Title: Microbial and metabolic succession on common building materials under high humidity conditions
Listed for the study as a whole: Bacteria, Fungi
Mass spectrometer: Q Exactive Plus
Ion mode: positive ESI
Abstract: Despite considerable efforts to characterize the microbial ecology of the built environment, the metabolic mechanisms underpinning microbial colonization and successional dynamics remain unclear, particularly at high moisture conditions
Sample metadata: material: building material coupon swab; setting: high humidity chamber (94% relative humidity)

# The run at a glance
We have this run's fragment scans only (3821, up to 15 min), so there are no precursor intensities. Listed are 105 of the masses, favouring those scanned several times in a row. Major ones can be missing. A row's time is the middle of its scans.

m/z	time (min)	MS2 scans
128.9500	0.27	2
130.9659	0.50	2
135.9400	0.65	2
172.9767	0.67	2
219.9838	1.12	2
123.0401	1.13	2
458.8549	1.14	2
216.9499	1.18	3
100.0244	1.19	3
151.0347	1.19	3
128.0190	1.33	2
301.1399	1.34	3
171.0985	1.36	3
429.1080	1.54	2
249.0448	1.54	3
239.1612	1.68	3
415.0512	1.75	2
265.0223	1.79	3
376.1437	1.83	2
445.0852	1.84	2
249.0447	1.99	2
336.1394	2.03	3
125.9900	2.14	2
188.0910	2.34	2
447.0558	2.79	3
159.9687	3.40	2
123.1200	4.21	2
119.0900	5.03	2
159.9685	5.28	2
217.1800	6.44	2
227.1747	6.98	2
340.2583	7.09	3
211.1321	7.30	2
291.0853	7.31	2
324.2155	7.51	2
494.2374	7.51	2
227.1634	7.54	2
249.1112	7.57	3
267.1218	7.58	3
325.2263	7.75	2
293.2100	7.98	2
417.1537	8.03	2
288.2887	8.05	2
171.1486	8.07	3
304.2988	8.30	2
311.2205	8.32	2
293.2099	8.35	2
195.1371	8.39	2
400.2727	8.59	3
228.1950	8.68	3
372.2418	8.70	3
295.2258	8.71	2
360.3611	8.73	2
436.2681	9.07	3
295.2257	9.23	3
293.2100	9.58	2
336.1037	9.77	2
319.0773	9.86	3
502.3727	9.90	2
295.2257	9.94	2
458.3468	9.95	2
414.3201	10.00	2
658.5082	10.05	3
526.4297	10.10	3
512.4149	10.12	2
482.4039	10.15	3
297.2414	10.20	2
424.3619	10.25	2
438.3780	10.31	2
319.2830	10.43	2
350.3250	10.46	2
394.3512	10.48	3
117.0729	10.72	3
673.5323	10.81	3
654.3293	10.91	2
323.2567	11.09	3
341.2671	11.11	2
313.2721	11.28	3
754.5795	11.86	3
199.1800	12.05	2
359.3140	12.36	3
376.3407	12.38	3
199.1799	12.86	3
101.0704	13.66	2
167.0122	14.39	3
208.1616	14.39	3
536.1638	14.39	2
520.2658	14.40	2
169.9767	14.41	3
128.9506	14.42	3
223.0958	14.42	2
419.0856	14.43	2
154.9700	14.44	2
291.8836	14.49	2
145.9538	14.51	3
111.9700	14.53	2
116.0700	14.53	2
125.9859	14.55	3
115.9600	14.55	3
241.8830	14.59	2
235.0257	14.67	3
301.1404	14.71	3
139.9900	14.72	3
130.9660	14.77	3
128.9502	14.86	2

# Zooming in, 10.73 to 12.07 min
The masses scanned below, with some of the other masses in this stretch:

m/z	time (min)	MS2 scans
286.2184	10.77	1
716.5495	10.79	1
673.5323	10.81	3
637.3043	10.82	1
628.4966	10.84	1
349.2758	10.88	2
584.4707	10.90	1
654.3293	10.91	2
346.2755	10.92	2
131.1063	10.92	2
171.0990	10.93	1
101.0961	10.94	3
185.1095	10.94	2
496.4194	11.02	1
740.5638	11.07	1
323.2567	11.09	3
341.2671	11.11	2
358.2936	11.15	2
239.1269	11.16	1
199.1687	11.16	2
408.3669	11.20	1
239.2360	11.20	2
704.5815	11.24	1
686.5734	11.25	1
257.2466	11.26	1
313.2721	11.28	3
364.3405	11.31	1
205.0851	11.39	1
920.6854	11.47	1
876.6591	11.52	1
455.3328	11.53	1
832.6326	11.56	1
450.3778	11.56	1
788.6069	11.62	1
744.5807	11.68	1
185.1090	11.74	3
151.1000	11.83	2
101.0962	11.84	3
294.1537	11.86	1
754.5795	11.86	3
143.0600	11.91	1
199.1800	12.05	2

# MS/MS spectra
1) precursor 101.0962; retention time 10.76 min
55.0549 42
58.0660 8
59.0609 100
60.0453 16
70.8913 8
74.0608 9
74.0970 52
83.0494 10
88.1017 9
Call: Best ion formula, uncertain: C6H13O+. Much of the strong signal is not assigned to this ion.

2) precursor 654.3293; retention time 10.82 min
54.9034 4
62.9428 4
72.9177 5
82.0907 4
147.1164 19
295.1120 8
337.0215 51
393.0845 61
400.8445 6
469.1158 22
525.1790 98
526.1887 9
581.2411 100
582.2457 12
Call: Likely CC(C)(C)c1ccc(OP2(=O)OCC3(CO2)COP(=O)(Oc2ccc(C(C)(C)C)cc2C(C)(C)C)OC3)c(C(C)(C)C)c1 (C33H50O8P2, [M+NH4]+).
Ranked candidates for C33H50O8P2 [M+NH4]+:
CC(C)(C)c1ccc(OP2(=O)OCC3(CO2)COP(=O)(Oc2ccc(C(C)(C)C)cc2C(C)(C)C)OC3)c(C(C)(C)C)c1, p=0.71
something else, p=0.29
Peaks:
147.1164 = C11H15+
295.1120 = C22H15O+
393.0845 = C15H23O8P2+
469.1158 = C21H27O8P2+
525.1790 = C25H35O8P2+
581.2411 = C29H43O8P2+ (loss of C4H11N)

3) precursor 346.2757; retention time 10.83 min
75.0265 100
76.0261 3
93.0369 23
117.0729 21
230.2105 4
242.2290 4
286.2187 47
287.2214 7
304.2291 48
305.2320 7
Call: Candidate ion formulas, none certain: C19H40NO2S+, score 0.19. Precursor loses C3H6 to 304.2291.

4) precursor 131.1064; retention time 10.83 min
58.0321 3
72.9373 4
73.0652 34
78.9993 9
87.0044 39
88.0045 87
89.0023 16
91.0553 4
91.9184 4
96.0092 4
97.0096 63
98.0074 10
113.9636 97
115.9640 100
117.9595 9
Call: C7H15O2+; most likely C7H14O2 as [M+H]+. No structure assigned. Much of the strong signal is not assigned to this ion.

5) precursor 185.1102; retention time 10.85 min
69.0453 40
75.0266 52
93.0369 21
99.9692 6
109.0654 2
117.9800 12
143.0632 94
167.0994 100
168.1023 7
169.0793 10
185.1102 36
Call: Precursor loses H2O to 167.0994, C3H6 to 143.0632. Fragments with one fitting formula: 69.0453 C3H5N2+.

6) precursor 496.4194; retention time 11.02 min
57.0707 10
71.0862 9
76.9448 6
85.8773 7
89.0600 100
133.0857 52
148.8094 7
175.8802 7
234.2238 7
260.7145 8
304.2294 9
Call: Composition C26H58NO7+; not identified further. Another ion of the same compound would help confirm this.
Peaks:
57.0707 = C4H9+
71.0862 = C5H11+

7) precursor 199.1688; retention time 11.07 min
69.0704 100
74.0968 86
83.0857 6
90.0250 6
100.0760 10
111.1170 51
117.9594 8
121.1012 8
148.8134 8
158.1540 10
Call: C12H23O2+; most likely C12H22O2 as [M+H]+. No structure assigned.
Peaks:
69.0704 = C5H9+
83.0857 = C6H11+
111.1170 = C8H15+ (loss of C4H8O2)
121.1012 = C9H13+

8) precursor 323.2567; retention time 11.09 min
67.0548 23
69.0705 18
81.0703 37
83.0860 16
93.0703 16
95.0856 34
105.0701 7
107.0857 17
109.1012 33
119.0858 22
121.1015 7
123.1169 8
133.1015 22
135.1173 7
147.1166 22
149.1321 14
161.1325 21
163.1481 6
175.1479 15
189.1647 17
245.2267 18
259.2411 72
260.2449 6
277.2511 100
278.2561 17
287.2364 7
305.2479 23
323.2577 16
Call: Composition C20H35O3+; not identified further.
Peaks:
67.0548 = C5H7+
69.0705 = C5H9+
81.0703 = C6H9+
83.0860 = C6H11+
93.0703 = C7H9+
95.0856 = C7H11+
105.0701 = C8H9+
107.0857 = C8H11+
109.1012 = C8H13+
119.0858 = C9H11+
121.1015 = C9H13+
123.1169 = C9H15+
133.1015 = C10H13+
135.1173 = C10H15+
147.1166 = C11H15+
149.1321 = C11H17+
161.1325 = C12H17+
163.1481 = C12H19+
175.1479 = C13H19+
245.2267 = C18H29+ (loss of C2H6O3)
259.2411 = C19H31+ (loss of CH2O2 + H2O)
277.2511 = C19H33O+ (loss of CH2O2)
287.2364 = C20H31O+ (loss of 2 H2O)
305.2479 = C20H33O2+ (loss of H2O)
323.2577 = C20H35O3+ (precursor)

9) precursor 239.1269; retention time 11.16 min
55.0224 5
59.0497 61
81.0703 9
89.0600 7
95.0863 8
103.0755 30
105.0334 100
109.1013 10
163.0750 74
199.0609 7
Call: C13H19O4+; most likely C13H18O4 as [M+H]+. No structure assigned.
Ranked candidates for C13H18O4 [M+H]+:
2-[2-(2-methoxyethoxy)ethoxy]-1-phenylethanone, COCCOCCOCC(=O)c1ccccc1, p=0.14
1-(2-hydroxypropoxy)propan-2-yl benzoate, CC(O)COCC(C)OC(=O)c1ccccc1, p=0.09
something else, p=0.77
Peaks:
59.0497 = C3H7O+
81.0703 = C6H9+
89.0600 = C4H9O2+
95.0863 = C7H11+
103.0755 = C5H11O2+
105.0334 = C7H5O+
109.1013 = C8H13+
163.0750 = C10H11O2+ (loss of C3H8O2)

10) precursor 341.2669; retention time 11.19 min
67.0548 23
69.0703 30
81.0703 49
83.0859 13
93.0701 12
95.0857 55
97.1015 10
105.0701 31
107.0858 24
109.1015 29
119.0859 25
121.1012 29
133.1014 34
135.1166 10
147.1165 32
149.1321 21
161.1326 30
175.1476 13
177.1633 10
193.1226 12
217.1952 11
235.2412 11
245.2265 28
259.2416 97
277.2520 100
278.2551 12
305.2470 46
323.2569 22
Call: C20H37O4+; most likely C20H36O4 as [M+H]+. No structure assigned.
Peaks:
67.0548 = C5H7+
69.0703 = C5H9+
81.0703 = C6H9+
83.0859 = C6H11+
93.0701 = C7H9+
95.0857 = C7H11+
97.1015 = C7H13+
105.0701 = C8H9+
107.0858 = C8H11+
109.1015 = C8H13+
119.0859 = C9H11+
121.1012 = C9H13+
133.1014 = C10H13+
135.1166 = C10H15+
147.1165 = C11H15+
149.1321 = C11H17+
161.1326 = C12H17+
175.1476 = C13H19+
177.1633 = C13H21+
235.2412 = C17H31+
245.2265 = C18H29+
259.2416 = C19H31+
277.2520 = C19H33O+ (loss of CH2O2 + H2O)
305.2470 = C20H33O2+ (loss of 2 H2O)
323.2569 = C20H35O3+ (loss of H2O)

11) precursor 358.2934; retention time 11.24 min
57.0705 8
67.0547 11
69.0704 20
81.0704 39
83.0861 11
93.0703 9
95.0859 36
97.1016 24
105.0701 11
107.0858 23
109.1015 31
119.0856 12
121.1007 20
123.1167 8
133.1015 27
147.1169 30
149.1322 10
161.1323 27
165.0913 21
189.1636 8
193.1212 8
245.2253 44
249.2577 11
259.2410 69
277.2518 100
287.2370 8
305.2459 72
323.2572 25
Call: Appears at about the same time as scan 10, and the two masses fit one molecule, C20H36O4, as [M+H]+ there and [M+NH4]+ here. The ion is then C20H40NO4+.
Peaks:
57.0705 = C4H9+
67.0547 = C5H7+
69.0704 = C5H9+
81.0704 = C6H9+
83.0861 = C6H11+
93.0703 = C7H9+
95.0859 = C7H11+
97.1016 = C7H13+
105.0701 = C8H9+
107.0858 = C8H11+
109.1015 = C8H13+
119.0856 = C9H11+
121.1007 = C9H13+
123.1167 = C9H15+
133.1015 = C10H13+
147.1169 = C11H15+
149.1322 = C11H17+
161.1323 = C12H17+
165.0913 = C10H13O2+
189.1636 = C14H21+
193.1212 = C12H17O2+
249.2577 = C18H33+
259.2410 = C19H31+
277.2518 = C19H33O+
287.2370 = C20H31O+
305.2459 = C20H33O2+ (loss of 2 H2O + NH3)
323.2572 = C20H35O3+ (loss of H2O + NH3)

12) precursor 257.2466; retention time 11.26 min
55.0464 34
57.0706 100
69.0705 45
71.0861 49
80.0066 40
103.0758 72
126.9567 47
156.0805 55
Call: C16H33O2+; most likely C16H32O2 as [M+H]+. No structure assigned. Class: Fatty Acyls.
Ranked candidates for C16H32O2 [M+H]+:
Methyl pentadecanoate, CCCCCCCCCCCCCCC(=O)OC, p=0.44
Palmitic acid, CCCCCCCCCCCCCCCC(=O)O, p=0.15
Butyl laurate, CCCCCCCCCCCC(=O)OCCCC, p=0.06
something else, p=0.35
Peaks:
57.0706 = C4H9+
69.0705 = C5H9+
71.0861 = C5H11+
103.0758 = C5H11O2+

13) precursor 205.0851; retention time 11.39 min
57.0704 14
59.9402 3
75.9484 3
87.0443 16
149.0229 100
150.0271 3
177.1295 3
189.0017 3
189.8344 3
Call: Composition C12H13O3+; not identified further.
Peaks:
57.0704 = C4H9+
87.0443 = C4H7O2+
149.0229 = C8H5O3+ (loss of C4H8)

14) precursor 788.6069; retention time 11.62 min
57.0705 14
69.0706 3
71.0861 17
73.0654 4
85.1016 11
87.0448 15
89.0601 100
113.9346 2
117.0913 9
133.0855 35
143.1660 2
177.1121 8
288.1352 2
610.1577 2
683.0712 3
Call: C40H86NO13+; most likely C40H82O13 as [M+NH4]+. No structure assigned. Class: Organooxygen compounds.
Ranked candidates for C40H82O13 [M+NH4]+:
CCCCCCCCCCCCCCCCOCCOCCOCCOCCOCCOCCOCCOCCOCCOCCOCCOCCO, p=0.48
CCCCCCCCCCCCC(CC)COCCOCCOCCOCCOCCOCCOCCOCCOCCOCCOCCOCCO, p=0.03
something else, p=0.49
Peaks:
57.0705 = C4H9+
71.0861 = C5H11+
73.0654 = C4H9O+
85.1016 = C6H13+
87.0448 = C4H7O2+
89.0601 = C4H9O2+
117.0913 = C6H13O2+
133.0855 = C6H13O3+
177.1121 = C8H17O4+

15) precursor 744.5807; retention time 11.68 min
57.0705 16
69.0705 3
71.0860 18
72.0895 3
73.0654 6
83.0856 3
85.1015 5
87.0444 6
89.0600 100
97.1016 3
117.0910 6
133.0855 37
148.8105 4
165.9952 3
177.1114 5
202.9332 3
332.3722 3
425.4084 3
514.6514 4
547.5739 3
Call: C38H82NO12+; most likely C38H78O12 as [M+NH4]+. No structure assigned. Class: Organooxygen compounds.
Ranked candidates for C38H78O12 [M+NH4]+:
CCCCCCCCCCCCCCCCOCCOCCOCCOCCOCCOCCOCCOCCOCCOCCOCCO, p=0.44
something else, p=0.56
Peaks:
57.0705 = C4H9+
71.0860 = C5H11+
73.0654 = C4H9O+
85.1015 = C6H13+
87.0444 = C4H7O2+
89.0600 = C4H9O2+
117.0910 = C6H13O2+
133.0855 = C6H13O3+
177.1114 = C8H17O4+

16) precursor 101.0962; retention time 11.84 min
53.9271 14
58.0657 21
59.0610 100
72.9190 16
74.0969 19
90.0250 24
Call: Fragments with one fitting formula: 59.0610 C2H7N2+, 58.0657 C3H8N+.

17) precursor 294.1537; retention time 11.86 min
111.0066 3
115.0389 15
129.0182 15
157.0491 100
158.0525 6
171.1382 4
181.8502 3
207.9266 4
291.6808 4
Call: Likely Triethyl citrate, CCOC(=O)CC(O)(CC(=O)OCC)C(=O)OCC (C12H20O7, [M+NH4]+). Class: Carboxylic acids and derivatives.
Ranked candidates for C12H20O7 [M+NH4]+:
Triethyl citrate, CCOC(=O)CC(O)(CC(=O)OCC)C(=O)OCC, p=0.87
something else, p=0.13
Peaks:
115.0389 = C5H7O3+
129.0182 = C5H5O4+
157.0491 = C7H9O4+

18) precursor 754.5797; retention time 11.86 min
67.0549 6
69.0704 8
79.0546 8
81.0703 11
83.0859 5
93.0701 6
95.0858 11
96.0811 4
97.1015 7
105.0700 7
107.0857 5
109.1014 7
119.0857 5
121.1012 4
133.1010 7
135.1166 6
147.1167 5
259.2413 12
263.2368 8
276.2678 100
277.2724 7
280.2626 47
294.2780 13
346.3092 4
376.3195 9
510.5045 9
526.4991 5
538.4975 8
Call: C43H80NO9+; most likely C43H79NO9 as [M+H]+. No structure assigned.
Peaks:
67.0549 = C5H7+
69.0704 = C5H9+
79.0546 = C6H7+
81.0703 = C6H9+
83.0859 = C6H11+
93.0701 = C7H9+
95.0858 = C7H11+
96.0811 = C6H10N+
97.1015 = C7H13+
105.0700 = C8H9+
107.0857 = C8H11+
109.1014 = C8H13+
119.0857 = C9H11+
133.1010 = C10H13+
135.1166 = C10H15+
147.1167 = C11H15+
259.2413 = C19H31+
263.2368 = C18H31O+
276.2678 = C19H34N+
280.2626 = C18H34NO+
294.2780 = C19H36NO+
346.3092 = C23H40NO+
376.3195 = C24H42NO2+
510.5045 = C36H64N+
526.4991 = C36H64NO+

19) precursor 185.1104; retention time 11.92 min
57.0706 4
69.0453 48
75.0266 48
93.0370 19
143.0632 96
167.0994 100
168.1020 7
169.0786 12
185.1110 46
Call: Precursor loses H2O to 167.0994, C3H6 to 143.0632. Fragments with one fitting formula: 69.0453 C3H5N2+.

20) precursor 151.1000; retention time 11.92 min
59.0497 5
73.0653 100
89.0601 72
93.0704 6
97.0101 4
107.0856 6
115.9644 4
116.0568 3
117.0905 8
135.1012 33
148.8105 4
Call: Fragments with one fitting formula: 107.0856 C8H11+, 93.0704 C7H9+.

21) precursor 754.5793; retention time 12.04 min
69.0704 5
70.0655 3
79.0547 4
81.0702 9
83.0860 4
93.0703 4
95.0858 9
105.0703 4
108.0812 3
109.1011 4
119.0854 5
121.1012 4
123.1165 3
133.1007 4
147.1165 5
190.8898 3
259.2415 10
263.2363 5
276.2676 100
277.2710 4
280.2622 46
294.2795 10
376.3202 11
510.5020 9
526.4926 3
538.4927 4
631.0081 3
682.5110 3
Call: C43H80NO9+; most likely C43H79NO9 as [M+H]+. No structure assigned.
Peaks:
69.0704 = C5H9+
79.0547 = C6H7+
81.0702 = C6H9+
83.0860 = C6H11+
93.0703 = C7H9+
95.0858 = C7H11+
109.1011 = C8H13+
119.0854 = C9H11+
121.1012 = C9H13+
133.1007 = C10H13+
147.1165 = C11H15+
259.2415 = C19H31+
263.2363 = C18H31O+
276.2676 = C19H34N+
280.2622 = C18H34NO+
294.2795 = C19H36NO+
376.3202 = C24H42NO2+
510.5020 = C36H64N+

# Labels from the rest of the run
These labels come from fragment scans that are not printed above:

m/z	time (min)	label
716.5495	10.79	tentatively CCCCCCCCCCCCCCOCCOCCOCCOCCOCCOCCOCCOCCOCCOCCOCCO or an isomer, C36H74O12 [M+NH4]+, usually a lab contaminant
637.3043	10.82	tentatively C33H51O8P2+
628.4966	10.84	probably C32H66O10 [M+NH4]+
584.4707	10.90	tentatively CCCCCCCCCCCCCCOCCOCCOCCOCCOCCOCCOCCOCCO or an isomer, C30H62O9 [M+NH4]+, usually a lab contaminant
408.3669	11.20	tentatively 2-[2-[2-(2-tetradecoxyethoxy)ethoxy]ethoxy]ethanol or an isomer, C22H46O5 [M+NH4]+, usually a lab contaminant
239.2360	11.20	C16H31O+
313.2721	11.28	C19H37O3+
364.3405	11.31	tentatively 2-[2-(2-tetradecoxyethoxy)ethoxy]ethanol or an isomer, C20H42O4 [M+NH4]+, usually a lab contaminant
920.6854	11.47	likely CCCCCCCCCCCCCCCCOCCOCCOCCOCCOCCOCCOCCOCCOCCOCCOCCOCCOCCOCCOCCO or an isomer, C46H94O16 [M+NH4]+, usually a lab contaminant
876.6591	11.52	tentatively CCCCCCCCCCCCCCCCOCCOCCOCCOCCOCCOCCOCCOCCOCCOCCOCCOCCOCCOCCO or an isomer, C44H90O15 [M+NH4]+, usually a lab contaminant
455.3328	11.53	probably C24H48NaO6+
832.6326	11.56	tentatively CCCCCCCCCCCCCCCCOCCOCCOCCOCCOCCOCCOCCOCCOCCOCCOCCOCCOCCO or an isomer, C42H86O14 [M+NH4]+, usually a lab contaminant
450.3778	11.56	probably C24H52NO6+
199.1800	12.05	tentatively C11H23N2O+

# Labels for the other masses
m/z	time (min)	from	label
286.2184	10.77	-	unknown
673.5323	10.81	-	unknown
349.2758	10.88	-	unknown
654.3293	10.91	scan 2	likely CC(C)(C)c1ccc(OP2(=O)OCC3(CO2)COP(=O)(Oc2ccc(C(C)(C)C)cc2C(C)(C)C)OC3)c(C(C)(C)C)c1, C33H50O8P2 [M+NH4]+, usually a lab contaminant
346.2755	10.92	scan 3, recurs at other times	unknown (perhaps background, or a peak's tail)
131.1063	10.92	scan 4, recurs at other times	probably C7H14O2 [M+H]+ (the spectrum may be mixed) (perhaps background, or a peak's tail)
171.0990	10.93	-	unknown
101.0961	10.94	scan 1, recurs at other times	tentatively C6H13O+ (the spectrum may be mixed) (perhaps background, or a peak's tail)
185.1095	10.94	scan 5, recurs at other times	unknown (perhaps background, or a peak's tail)
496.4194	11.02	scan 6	probably C26H58NO7+
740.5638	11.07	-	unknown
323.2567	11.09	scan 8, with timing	probably [M+H-H2O]+ of the molecule that gives 341.2671 (C20H36O4)
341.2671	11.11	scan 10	probably C20H36O4 [M+H]+
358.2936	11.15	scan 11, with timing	probably [M+NH4]+ of the molecule that gives 341.2671 (C20H36O4)
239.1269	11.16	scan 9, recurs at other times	probably C13H18O4 [M+H]+ (perhaps background, or a peak's tail)
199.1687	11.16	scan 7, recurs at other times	probably C12H22O2 [M+H]+ (perhaps background, or a peak's tail)
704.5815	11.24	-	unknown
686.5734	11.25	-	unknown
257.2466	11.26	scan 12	probably C16H32O2 [M+H]+
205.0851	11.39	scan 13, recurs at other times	C12H13O3+ (perhaps background, or a peak's tail)
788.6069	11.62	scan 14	probably C40H82O13 [M+NH4]+
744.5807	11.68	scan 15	probably C38H78O12 [M+NH4]+
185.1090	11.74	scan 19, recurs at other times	unknown (perhaps background, or a peak's tail)
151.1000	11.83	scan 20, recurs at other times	unknown (perhaps background, or a peak's tail)
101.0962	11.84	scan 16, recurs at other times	unknown (perhaps background, or a peak's tail)
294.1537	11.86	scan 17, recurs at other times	likely Triethyl citrate, C12H20O7 [M+NH4]+, usually a lab contaminant (perhaps background, or a peak's tail)
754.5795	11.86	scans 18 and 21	probably C43H79NO9 [M+H]+
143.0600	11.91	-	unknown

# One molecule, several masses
- At 11.11 min, 3 masses probably come from one molecule, C20H36O4: 341.2671 [M+H]+, 358.2936 [M+NH4]+ and 323.2567 [M+H-H2O]+.